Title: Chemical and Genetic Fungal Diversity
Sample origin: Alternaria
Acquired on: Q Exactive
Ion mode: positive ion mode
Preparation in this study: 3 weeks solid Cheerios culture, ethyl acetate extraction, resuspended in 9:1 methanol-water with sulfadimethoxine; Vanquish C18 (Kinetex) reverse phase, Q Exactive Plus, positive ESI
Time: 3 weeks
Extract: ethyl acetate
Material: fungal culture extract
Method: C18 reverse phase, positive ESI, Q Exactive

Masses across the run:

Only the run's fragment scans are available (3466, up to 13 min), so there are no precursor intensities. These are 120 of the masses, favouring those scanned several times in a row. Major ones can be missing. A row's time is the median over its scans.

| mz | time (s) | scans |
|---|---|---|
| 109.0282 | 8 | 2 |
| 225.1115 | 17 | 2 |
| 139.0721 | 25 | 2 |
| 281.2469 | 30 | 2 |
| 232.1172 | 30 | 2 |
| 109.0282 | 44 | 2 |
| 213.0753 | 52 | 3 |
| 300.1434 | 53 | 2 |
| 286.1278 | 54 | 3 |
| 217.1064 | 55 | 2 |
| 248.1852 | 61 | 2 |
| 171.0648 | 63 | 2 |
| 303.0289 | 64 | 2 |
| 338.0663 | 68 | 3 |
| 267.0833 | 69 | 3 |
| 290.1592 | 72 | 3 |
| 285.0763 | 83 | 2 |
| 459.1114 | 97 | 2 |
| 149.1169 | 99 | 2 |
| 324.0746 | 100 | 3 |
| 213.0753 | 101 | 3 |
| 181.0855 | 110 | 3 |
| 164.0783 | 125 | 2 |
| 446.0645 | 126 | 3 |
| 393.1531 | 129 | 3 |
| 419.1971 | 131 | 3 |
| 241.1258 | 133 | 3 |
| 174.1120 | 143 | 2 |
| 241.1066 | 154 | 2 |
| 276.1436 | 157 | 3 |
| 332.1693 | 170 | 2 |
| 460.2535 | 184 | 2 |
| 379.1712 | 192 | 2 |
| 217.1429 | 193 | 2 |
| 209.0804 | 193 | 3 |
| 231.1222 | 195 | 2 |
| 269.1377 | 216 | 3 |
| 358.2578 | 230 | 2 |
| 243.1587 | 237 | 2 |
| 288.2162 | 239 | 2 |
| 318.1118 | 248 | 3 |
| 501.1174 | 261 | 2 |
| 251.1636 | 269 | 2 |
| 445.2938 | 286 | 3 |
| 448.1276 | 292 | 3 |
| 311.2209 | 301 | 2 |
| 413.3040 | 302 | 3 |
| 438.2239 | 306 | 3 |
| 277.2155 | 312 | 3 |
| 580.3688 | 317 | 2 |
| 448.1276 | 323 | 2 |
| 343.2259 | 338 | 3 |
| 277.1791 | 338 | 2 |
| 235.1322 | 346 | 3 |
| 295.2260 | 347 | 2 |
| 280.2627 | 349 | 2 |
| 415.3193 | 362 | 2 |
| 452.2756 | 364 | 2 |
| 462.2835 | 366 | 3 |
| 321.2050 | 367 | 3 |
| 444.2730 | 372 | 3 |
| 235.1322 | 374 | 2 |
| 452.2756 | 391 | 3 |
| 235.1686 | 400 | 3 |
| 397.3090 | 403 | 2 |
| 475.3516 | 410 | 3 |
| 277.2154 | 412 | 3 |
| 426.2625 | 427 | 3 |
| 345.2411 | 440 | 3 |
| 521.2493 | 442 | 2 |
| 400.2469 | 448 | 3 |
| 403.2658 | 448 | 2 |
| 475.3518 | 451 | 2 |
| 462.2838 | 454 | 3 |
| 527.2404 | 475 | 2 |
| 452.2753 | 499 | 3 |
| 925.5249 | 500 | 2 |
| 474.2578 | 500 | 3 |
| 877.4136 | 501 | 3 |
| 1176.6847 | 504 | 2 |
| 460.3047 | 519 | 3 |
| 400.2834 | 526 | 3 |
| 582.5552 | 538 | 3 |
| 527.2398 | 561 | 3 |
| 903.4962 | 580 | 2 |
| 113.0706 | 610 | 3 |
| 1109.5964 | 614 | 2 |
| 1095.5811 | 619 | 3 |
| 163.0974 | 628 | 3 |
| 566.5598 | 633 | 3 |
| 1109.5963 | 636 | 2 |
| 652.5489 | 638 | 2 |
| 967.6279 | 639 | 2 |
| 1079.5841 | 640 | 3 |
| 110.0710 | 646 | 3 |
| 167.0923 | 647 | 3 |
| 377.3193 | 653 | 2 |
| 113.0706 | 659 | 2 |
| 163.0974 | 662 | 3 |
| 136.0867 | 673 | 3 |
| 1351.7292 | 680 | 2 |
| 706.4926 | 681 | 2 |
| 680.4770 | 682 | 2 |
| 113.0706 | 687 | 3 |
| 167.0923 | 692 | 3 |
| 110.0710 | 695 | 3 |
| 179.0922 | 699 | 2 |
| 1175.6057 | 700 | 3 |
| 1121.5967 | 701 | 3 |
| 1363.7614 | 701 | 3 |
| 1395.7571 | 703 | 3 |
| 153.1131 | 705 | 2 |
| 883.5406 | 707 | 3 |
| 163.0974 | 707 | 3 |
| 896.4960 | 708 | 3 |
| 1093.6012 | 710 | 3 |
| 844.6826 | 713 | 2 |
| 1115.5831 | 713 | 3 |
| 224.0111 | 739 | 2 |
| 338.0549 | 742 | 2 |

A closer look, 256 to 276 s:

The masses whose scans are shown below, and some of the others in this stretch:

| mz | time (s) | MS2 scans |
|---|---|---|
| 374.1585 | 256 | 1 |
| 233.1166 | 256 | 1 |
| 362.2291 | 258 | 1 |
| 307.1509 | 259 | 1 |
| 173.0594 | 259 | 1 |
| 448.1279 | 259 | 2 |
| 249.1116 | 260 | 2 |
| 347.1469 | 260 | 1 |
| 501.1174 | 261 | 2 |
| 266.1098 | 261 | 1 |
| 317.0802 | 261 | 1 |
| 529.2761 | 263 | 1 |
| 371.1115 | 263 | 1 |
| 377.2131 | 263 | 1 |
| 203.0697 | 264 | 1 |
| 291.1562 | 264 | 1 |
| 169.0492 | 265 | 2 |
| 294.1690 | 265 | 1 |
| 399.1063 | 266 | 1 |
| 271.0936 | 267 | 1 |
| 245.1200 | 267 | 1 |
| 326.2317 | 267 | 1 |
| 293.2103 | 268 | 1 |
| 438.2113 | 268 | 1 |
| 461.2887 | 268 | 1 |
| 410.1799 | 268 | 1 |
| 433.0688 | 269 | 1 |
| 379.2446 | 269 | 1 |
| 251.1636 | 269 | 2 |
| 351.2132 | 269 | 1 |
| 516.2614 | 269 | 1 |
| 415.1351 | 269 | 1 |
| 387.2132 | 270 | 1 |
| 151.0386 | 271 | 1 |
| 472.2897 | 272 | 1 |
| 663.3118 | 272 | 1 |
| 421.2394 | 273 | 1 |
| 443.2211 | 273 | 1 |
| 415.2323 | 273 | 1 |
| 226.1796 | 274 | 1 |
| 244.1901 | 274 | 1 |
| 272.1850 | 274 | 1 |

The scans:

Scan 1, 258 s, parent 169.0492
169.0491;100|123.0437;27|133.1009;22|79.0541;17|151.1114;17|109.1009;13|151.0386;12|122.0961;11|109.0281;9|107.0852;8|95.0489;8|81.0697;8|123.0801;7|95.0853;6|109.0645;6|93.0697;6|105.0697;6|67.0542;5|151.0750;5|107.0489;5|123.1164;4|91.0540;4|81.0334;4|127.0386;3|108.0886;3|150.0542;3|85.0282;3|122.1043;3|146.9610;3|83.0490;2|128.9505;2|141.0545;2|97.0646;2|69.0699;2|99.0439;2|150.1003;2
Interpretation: Ion C8H9O4+, likely [M+H]+ of C8H8O4; structure open.
Chance of each structure for C8H8O4 [M+H]+:
Norcantharidin, O=C1OC(=O)C2C3CCC(O3)C12: 0.09
5,7,9-trioxatricyclo[6.3.0.02,6]undec-10-en-4-one, O=C1CC2C(O1)OC1OC=CC12: 0.04
other: 0.87
Peak assignments:
169.0491 = precursor
151.0386 = C8H7O3+ (loss of H2O)
141.0545 = C7H9O3+ (loss of CO)
127.0386 = C6H7O3+ (loss of C2H2O)
123.0437 = C7H7O2+ (loss of CH2O2)
109.0281 = C6H5O2+ (loss of C2H4O2)
107.0489 = C7H7O+ (loss of CH2O3)
99.0439 = C5H7O2+ (loss of C3H2O2)
97.0646 = C6H9O+ (loss of C2O3)
95.0489 = C6H7O+ (loss of C2H2O3)
91.0540 = C7H7+ (loss of CH2O4)
85.0282 = C4H5O2+ (loss of C4H4O2)
83.0490 = C5H7O+ (loss of C3H2O3)
81.0697 = C6H9+ (loss of C2O4)
81.0334 = C5H5O+ (loss of C3H4O3)
79.0541 = C6H7+ (loss of C2H2O4)
69.0699 = C5H9+ (loss of C3O4)
67.0542 = C5H7+ (loss of C3H2O4)

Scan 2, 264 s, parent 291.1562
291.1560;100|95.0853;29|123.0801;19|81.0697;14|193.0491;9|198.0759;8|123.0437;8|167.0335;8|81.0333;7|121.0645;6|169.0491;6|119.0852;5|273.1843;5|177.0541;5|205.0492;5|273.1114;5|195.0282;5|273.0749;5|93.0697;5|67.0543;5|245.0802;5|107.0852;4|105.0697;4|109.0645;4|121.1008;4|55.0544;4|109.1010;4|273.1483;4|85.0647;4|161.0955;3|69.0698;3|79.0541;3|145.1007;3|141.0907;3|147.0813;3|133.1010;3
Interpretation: The ion is C15H24NaO4+. Another ion of the same compound would help confirm this.
Peak assignments:
291.1560 = precursor
169.0491 = C8H9O4+ (loss of C7H15Na)
161.0955 = C11H13O+
145.1007 = C11H13+
141.0907 = C8H13O2+ (loss of C7H11NaO2)
133.1010 = C10H13+ (loss of C5H11NaO4)
123.0801 = C8H11O+ (loss of C7H13NaO3)
123.0437 = C7H7O2+ (loss of C8H17NaO2)
121.1008 = C9H13+ (loss of C6H11NaO4)
121.0645 = C8H9O+ (loss of C7H15NaO3)
119.0852 = C9H11+ (loss of C6H13NaO4)
109.1010 = C8H13+ (loss of C7H11NaO4)
109.0645 = C7H9O+ (loss of C8H15NaO3)
107.0852 = C8H11+ (loss of C7H13NaO4)
105.0697 = C8H9+ (loss of C7H15NaO4)
95.0853 = C7H11+ (loss of C8H13NaO4)
93.0697 = C7H9+ (loss of C8H15NaO4)
85.0647 = C5H9O+
81.0697 = C6H9+
81.0333 = C5H5O+
79.0541 = C6H7+
69.0698 = C5H9+
67.0543 = C5H7+
55.0544 = C4H7+

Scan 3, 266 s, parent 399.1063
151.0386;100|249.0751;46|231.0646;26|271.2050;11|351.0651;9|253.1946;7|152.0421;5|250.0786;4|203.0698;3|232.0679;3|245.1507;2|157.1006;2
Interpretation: Tentatively Mitorubrinol, Cc1cc(O)cc(O)c1C(=O)OC1(C)C(=O)C=C2C=C(C=CCO)OC=C2C1=O or a related isomer (C21H18O8, [M+H]+).
Chance of each structure:
Mitorubrinol, Cc1cc(O)cc(O)c1C(=O)OC1(C)C(=O)C=C2C=C(C=CCO)OC=C2C1=O as [M+H]+: 0.40
Montagnuphilone A, Cc1cc(O)cc(O)c1C(=O)OC1CC2=C(COC(C=CC(=O)O)=C2)C(=O)C1(C)O as [M+H-H2O]+: 0.04
other: 0.56
Peak assignments:
249.0751 = C13H13O5+ (loss of C8H6O3)
231.0646 = C13H11O4+ (loss of C8H8O4)
151.0386 = C8H7O3+

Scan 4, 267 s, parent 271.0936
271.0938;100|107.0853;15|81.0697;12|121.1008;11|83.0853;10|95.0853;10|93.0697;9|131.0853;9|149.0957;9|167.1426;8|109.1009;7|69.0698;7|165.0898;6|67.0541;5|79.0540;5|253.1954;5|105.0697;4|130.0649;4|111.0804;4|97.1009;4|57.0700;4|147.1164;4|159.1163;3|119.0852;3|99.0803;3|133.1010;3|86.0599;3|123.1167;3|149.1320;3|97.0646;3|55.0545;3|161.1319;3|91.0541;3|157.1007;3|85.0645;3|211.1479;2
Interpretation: Best ion formula, uncertain: C14H16NaO4+. Another ion of the same compound would help confirm this.
Peak assignments:
271.0938 = precursor
165.0898 = C10H13O2+ (loss of C4H3NaO2)
159.1163 = C12H15+ (loss of C2HNaO4)
157.1007 = C12H13+ (loss of C2H3NaO4)
149.0957 = C10H13O+ (loss of C4H3NaO3)
147.1164 = C11H15+ (loss of C3HNaO4)
133.1010 = C10H13+ (loss of C4H3NaO4)
131.0853 = C10H11+ (loss of C4H5NaO4)
121.1008 = C9H13+ (loss of C5H3NaO4)
119.0852 = C9H11+ (loss of C5H5NaO4)
111.0804 = C7H11O+ (loss of C7H5NaO3)
109.1009 = C8H13+ (loss of C6H3NaO4)
107.0853 = C8H11+ (loss of C6H5NaO4)
105.0697 = C8H9+ (loss of C6H7NaO4)
99.0803 = C6H11O+ (loss of C8H5NaO3)
97.1009 = C7H13+ (loss of C7H3NaO4)
97.0646 = C6H9O+ (loss of C8H7NaO3)
95.0853 = C7H11+ (loss of C7H5NaO4)
93.0697 = C7H9+ (loss of C7H7NaO4)
91.0541 = C7H7+ (loss of C7H9NaO4)
85.0645 = C5H9O+ (loss of C9H7NaO3)
83.0853 = C6H11+ (loss of C8H5NaO4)
81.0697 = C6H9+ (loss of C8H7NaO4)
79.0540 = C6H7+ (loss of C8H9NaO4)
69.0698 = C5H9+
67.0541 = C5H7+
57.0700 = C4H9+
55.0545 = C4H7+

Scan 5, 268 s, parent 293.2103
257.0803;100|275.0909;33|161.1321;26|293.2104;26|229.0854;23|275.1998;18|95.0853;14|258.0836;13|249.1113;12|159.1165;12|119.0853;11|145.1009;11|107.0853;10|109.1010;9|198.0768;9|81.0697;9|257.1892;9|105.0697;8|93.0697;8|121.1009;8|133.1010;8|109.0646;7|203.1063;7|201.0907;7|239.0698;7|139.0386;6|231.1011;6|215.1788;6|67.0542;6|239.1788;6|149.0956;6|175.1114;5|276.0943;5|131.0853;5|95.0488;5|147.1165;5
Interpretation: The ion is C18H29O3+. Much of the strong signal is not assigned to this ion.

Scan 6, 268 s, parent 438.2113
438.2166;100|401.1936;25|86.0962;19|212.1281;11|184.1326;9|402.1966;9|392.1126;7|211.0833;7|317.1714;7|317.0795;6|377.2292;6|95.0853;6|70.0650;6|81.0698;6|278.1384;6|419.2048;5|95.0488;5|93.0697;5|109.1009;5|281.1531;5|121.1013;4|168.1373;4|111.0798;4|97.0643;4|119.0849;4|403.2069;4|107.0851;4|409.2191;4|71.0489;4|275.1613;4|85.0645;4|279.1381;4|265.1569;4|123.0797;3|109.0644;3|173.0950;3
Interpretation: By mass alone: 123.0797 C8H11O+, 121.1013 C9H13+, 119.0849 C9H11+, 111.0798 C7H11O+, 109.1009 C8H13+, 109.0644 C7H9O+, 107.0851 C8H11+, 97.0643 C6H9O+, 95.0853 C7H11+, 95.0488 C6H7O+, 93.0697 C7H9+, 86.0962 C5H12N+, 85.0645 C5H9O+, 81.0698 C6H9+, 71.0489 C4H7O+, 70.0650 C4H8N+. Often a marker: 86.0962 (leucine or isoleucine immonium), 70.0650 (proline immonium); isomers are possible.

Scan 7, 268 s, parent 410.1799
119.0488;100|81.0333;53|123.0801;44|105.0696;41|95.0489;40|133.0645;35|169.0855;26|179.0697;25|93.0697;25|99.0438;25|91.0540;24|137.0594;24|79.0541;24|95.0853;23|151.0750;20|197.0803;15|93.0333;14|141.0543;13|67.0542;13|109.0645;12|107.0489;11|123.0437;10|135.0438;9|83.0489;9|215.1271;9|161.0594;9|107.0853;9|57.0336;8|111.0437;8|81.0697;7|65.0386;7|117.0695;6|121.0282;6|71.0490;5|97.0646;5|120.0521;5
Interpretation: Best ion formula, uncertain: C20H28NO8+.
Chance of each structure for C20H24O8 [M+NH4]+:
Vermiculine, CC(=O)CC1CCC(=O)C=CC(=O)OC(CC(C)=O)CCC(=O)C=CC(=O)O1: 0.21
Vermiculinic acid, CC(=O)C=CCCC(=O)C=CC(=O)OC(CCC(=O)C=CC(=O)O)CC(C)=O: 0.13
other: 0.66
Peak assignments:
215.1271 = C11H19O4+ (loss of C9H9NO4)
197.0803 = C10H13O4+
179.0697 = C10H11O3+
169.0855 = C9H13O3+
161.0594 = C10H9O2+
151.0750 = C9H11O2+
141.0543 = C7H9O3+
137.0594 = C8H9O2+
135.0438 = C8H7O2+
133.0645 = C9H9O+
123.0801 = C8H11O+
123.0437 = C7H7O2+
121.0282 = C7H5O2+
119.0488 = C8H7O+
117.0695 = C9H9+
111.0437 = C6H7O2+
109.0645 = C7H9O+
107.0853 = C8H11+
107.0489 = C7H7O+
105.0696 = C8H9+
99.0438 = C5H7O2+
97.0646 = C6H9O+
95.0853 = C7H11+
95.0489 = C6H7O+
93.0697 = C7H9+
93.0333 = C6H5O+
91.0540 = C7H7+
83.0489 = C5H7O+
81.0697 = C6H9+
81.0333 = C5H5O+
79.0541 = C6H7+
71.0490 = C4H7O+
67.0542 = C5H7+
65.0386 = C5H5+
57.0336 = C3H5O+

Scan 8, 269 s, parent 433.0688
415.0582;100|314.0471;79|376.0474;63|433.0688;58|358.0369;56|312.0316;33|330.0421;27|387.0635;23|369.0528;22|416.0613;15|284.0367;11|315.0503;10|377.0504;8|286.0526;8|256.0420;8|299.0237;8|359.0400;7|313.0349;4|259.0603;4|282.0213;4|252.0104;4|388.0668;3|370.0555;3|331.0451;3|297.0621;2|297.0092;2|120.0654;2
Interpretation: Probably not a sample metabolite as such: iron adduct ion, FeC18H21N2O7+.

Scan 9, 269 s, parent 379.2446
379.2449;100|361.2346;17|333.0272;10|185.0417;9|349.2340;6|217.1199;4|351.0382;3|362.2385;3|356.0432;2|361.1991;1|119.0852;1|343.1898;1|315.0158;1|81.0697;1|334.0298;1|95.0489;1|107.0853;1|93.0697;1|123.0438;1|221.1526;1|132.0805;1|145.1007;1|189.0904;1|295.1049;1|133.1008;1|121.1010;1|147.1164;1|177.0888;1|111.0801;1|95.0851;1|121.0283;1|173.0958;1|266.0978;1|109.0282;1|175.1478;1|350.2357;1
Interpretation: Ion C20H36NaO5+, likely [M+Na]+ of C20H36O5; structure open.
Peak assignments:
379.2449 = precursor
361.2346 = C20H34NaO4+ (loss of H2O)
349.2340 = C19H34NaO4+ (loss of CH2O)
221.1526 = C14H21O2+
217.1199 = C12H18NaO2+ (loss of C8H18O3)
189.0904 = C12H13O2+
185.0417 = C6H10NaO5+ (loss of C14H26)
177.0888 = C9H14NaO2+
173.0958 = C12H13O+
147.1164 = C11H15+
145.1007 = C11H13+
133.1008 = C10H13+
123.0438 = C7H7O2+
121.1010 = C9H13+
121.0283 = C7H5O2+
119.0852 = C9H11+
111.0801 = C7H11O+
109.0282 = C6H5O2+
107.0853 = C8H11+
95.0851 = C7H11+
95.0489 = C6H7O+
93.0697 = C7H9+
81.0697 = C6H9+

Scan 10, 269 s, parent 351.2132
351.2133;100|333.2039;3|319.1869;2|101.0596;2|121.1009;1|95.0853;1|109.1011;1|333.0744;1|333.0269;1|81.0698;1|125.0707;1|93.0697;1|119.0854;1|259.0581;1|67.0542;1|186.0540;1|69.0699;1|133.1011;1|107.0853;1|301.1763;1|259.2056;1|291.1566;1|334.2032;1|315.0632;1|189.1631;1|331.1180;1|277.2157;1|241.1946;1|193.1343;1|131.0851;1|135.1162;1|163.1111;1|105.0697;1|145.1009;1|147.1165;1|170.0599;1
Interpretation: Ion C18H32NaO5+, likely [M+Na]+ of C18H32O5; structure open. This scan alone may not settle the call.
Peak assignments:
351.2133 = precursor
333.2039 = C18H30NaO4+ (loss of H2O)
319.1869 = C17H28NaO4+ (loss of CH4O)
291.1566 = C15H24NaO4+ (loss of C3H8O)
277.2157 = C18H29O2+
259.2056 = C18H27O+
189.1631 = C14H21+
163.1111 = C11H15O+
147.1165 = C11H15+
145.1009 = C11H13+
135.1162 = C10H15+
133.1011 = C10H13+
131.0851 = C10H11+
121.1009 = C9H13+
119.0854 = C9H11+
109.1011 = C8H13+
107.0853 = C8H11+
105.0697 = C8H9+
101.0596 = C5H9O2+
95.0853 = C7H11+
93.0697 = C7H9+
81.0698 = C6H9+
69.0699 = C5H9+
67.0542 = C5H7+

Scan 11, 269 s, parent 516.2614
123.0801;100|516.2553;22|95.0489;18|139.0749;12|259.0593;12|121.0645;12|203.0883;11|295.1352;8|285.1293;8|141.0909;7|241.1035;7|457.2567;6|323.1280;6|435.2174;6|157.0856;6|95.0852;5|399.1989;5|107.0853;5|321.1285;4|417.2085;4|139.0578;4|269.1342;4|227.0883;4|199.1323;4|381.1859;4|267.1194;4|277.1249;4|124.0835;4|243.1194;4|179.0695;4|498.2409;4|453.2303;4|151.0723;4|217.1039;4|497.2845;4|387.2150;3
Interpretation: By mass alone: 157.0856 C8H13O3+, 141.0909 C8H13O2+, 123.0801 C8H11O+, 121.0645 C8H9O+, 95.0489 C6H7O+.

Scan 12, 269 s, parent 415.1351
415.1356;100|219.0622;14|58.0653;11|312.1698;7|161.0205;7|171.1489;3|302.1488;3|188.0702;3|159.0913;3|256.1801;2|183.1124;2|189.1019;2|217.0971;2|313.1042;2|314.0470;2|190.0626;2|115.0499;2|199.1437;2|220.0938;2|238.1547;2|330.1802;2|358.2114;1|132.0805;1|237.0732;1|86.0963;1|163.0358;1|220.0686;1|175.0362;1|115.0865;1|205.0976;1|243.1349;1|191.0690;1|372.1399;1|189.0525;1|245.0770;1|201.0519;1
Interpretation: The ion is C20H24NaO8+. This scan alone may not settle the call.

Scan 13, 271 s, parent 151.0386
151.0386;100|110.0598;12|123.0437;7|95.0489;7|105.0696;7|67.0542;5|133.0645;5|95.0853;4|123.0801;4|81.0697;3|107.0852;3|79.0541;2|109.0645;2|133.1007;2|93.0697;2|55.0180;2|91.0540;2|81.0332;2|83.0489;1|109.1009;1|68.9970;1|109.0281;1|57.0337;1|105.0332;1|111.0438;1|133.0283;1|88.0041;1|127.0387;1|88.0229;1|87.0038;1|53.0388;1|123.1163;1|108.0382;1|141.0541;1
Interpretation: The ion is C8H7O3+.

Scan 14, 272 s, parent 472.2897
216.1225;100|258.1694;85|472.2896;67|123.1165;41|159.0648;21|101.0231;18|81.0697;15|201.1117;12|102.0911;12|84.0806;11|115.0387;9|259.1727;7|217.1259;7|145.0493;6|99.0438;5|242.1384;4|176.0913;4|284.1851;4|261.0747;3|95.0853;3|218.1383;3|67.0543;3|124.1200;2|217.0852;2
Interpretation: Best ion formula, uncertain: C24H42NO8+. This scan alone may not settle the call.
Peak assignments:
472.2896 = precursor
284.1851 = C15H26NO4+ (loss of C9H16O4)
258.1694 = C13H24NO4+
242.1384 = C12H20NO4+
216.1225 = C10H18NO4+
201.1117 = C10H17O4+
176.0913 = C7H14NO4+
159.0648 = C7H11O4+
145.0493 = C6H9O4+
123.1165 = C9H15+
115.0387 = C5H7O3+
102.0911 = C5H12NO+
101.0231 = C4H5O3+
99.0438 = C5H7O2+
84.0806 = C5H10N+
81.0697 = C6H9+

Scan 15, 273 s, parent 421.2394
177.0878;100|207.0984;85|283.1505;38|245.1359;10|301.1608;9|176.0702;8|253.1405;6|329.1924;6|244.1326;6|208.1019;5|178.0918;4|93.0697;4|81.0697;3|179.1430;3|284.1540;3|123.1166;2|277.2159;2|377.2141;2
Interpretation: [M+H]+ of C16H32N6O7, probably COCOCN(COC)c1nc(N(COC)COC)nc(N(COC)COC)n1.
Chance of each structure for C16H32N6O7 [M+H]+:
COCOCN(COC)c1nc(N(COC)COC)nc(N(COC)COC)n1: 0.74
other: 0.26
Peak assignments:
329.1924 = C13H25N6O4+ (loss of C3H8O3)
301.1608 = C11H21N6O4+ (loss of C5H12O3)
245.1359 = C8H17N6O3+ (loss of C8H16O4)
207.0984 = C8H11N6O+
177.0878 = C7H9N6+
176.0702 = C10H10NO2+

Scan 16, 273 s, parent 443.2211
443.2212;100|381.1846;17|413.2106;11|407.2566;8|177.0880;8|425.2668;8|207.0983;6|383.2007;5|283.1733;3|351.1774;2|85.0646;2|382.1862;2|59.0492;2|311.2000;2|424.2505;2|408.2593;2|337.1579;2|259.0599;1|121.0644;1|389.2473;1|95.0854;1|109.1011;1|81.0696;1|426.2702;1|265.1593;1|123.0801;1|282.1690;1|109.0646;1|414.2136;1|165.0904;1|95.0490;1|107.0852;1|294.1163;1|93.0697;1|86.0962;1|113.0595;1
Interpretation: Elutes with scan 15, and the two masses fit one molecule, C16H32N6O7, as [M+H]+ there and [M+Na]+ here. Tentatively COCOCN(COC)c1nc(N(COC)COC)nc(N(COC)COC)n1 or a related isomer (C16H32N6O7, [M+Na]+).
Chance of each structure for C16H32N6O7 [M+Na]+:
COCOCN(COC)c1nc(N(COC)COC)nc(N(COC)COC)n1: 0.20
COCN(COC)c1nc(N(COC)COC)nc(N(COC)COCCO)n1 (in silico): 0.04
other: 0.76
Peak assignments:
443.2212 = precursor
413.2106 = C15H30N6NaO6+ (loss of CH2O)
383.2007 = C14H28N6NaO5+ (loss of C2H4O2)
381.1846 = C14H26N6NaO5+ (loss of C2H6O2)
351.1774 = C15H23N6O4+
337.1579 = C12H22N6NaO4+ (loss of C4H10O3)
294.1163 = C10H17N5NaO4+ (loss of C6H15NO3)
165.0904 = C10H13O2+
123.0801 = C8H11O+
121.0644 = C8H9O+
113.0595 = C6H9O2+
109.1011 = C8H13+
109.0646 = C7H9O+
107.0852 = C8H11+
95.0854 = C7H11+
95.0490 = C6H7O+
93.0697 = C7H9+
86.0962 = C5H12N+
85.0646 = C5H9O+
81.0696 = C6H9+
59.0492 = C3H7O+

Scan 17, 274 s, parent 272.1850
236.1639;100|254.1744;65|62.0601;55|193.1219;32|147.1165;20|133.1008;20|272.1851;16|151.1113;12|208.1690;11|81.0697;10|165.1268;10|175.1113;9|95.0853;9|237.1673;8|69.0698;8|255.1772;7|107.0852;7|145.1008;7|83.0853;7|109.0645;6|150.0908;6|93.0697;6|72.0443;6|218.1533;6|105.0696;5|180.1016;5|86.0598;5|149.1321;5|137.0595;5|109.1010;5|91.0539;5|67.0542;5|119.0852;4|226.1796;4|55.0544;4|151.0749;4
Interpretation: A weak lead: NAE 12:2;O2, C14H25NO4, [M+H]+.
Peak assignments:
272.1851 = precursor
254.1744 = C14H24NO3+ (loss of H2O)
236.1639 = C14H22NO2+ (loss of 2 H2O)
226.1796 = C13H24NO2+ (loss of CH2O2)
218.1533 = C14H20NO+ (loss of 3 H2O)
208.1690 = C13H22NO+ (loss of CH2O2 + H2O)
193.1219 = C12H17O2+
175.1113 = C12H15O+
165.1268 = C11H17O+ (loss of C3H9NO3)
151.1113 = C10H15O+ (loss of C4H11NO3)
149.1321 = C11H17+ (loss of C3H9NO4)
147.1165 = C11H15+
145.1008 = C11H13+
137.0595 = C8H9O2+
133.1008 = C10H13+
119.0852 = C9H11+
109.1010 = C8H13+ (loss of C6H13NO4)
109.0645 = C7H9O+ (loss of C7H17NO3)
107.0852 = C8H11+ (loss of C6H15NO4)
105.0696 = C8H9+
95.0853 = C7H11+ (loss of C7H15NO4)
93.0697 = C7H9+ (loss of C7H17NO4)
91.0539 = C7H7+
86.0598 = C4H8NO+ (loss of C10H18O3)
83.0853 = C6H11+ (loss of C8H15NO4)
81.0697 = C6H9+ (loss of C8H17NO4)
72.0443 = C3H6NO+
69.0698 = C5H9+
67.0542 = C5H7+
62.0601 = C2H8NO+
55.0544 = C4H7+

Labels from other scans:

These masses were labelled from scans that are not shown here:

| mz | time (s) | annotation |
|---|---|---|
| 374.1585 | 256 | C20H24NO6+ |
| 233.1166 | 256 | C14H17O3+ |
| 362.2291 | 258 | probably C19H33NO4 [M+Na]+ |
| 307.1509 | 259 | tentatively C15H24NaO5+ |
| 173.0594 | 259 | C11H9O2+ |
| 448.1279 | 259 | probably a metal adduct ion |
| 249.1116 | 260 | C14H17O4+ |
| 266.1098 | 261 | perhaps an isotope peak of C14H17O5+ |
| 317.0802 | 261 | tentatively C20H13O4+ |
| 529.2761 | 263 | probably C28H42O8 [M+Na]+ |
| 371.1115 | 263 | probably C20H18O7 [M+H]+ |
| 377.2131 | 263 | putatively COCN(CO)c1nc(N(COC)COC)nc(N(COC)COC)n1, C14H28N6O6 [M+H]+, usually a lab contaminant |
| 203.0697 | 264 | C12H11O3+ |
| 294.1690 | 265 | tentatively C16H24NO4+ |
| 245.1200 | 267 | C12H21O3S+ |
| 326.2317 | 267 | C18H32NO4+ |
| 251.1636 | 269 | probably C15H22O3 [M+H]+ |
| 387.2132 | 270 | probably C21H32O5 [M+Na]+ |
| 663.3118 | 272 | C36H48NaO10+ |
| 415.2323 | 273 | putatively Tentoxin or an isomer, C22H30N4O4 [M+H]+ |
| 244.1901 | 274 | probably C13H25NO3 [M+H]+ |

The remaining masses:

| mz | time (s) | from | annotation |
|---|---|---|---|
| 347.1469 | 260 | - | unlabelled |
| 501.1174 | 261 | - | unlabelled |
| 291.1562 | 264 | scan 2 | probably C15H24NaO4+ |
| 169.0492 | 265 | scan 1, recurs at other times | probably C8H8O4 [M+H]+ (perhaps background, or a peak's tail) |
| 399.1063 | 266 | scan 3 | tentatively Mitorubrinol or an isomer, C21H18O8 [M+H]+ |
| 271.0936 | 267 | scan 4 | tentatively C14H16NaO4+ |
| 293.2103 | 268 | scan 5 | probably C18H29O3+ (the spectrum may be mixed) |
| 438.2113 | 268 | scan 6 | unlabelled |
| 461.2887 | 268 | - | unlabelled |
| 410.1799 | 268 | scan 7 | tentatively C20H28NO8+ |
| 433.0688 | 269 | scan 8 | probably an iron adduct ion |
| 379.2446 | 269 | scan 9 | probably C20H36O5 [M+Na]+ |
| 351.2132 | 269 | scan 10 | probably C18H32O5 [M+Na]+ |
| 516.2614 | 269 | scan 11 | unlabelled |
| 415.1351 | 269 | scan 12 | probably C20H24NaO8+ |
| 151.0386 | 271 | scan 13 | probably C8H7O3+ |
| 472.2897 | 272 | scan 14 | tentatively C24H42NO8+ |
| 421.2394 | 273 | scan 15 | likely COCOCN(COC)c1nc(N(COC)COC)nc(N(COC)COC)n1, C16H32N6O7 [M+H]+, usually a lab contaminant |
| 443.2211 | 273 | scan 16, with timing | probably [M+Na]+ of the molecule that gives 421.2394 (likely COCOCN(COC)c1nc(N(COC)COC)nc(N(COC)COC)n1), usually a lab contaminant |
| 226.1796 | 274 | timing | probably [M+H-H2O]+ of the molecule that gives 244.1901 (C13H25NO3) |
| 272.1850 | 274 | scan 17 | tentatively NAE 12:2;O2, C14H25NO4 [M+H]+ |

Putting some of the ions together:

- At 273 s, 2 masses probably come from one molecule, likely COCOCN(COC)c1nc(N(COC)COC)nc(N(COC)COC)n1 (C16H32N6O7), usually a lab contaminant: 421.2394 [M+H]+ and 443.2211 [M+Na]+.
- At 274 s, 2 masses probably come from one molecule, C13H25NO3: 244.1901 [M+H]+ and 226.1796 [M+H-H2O]+.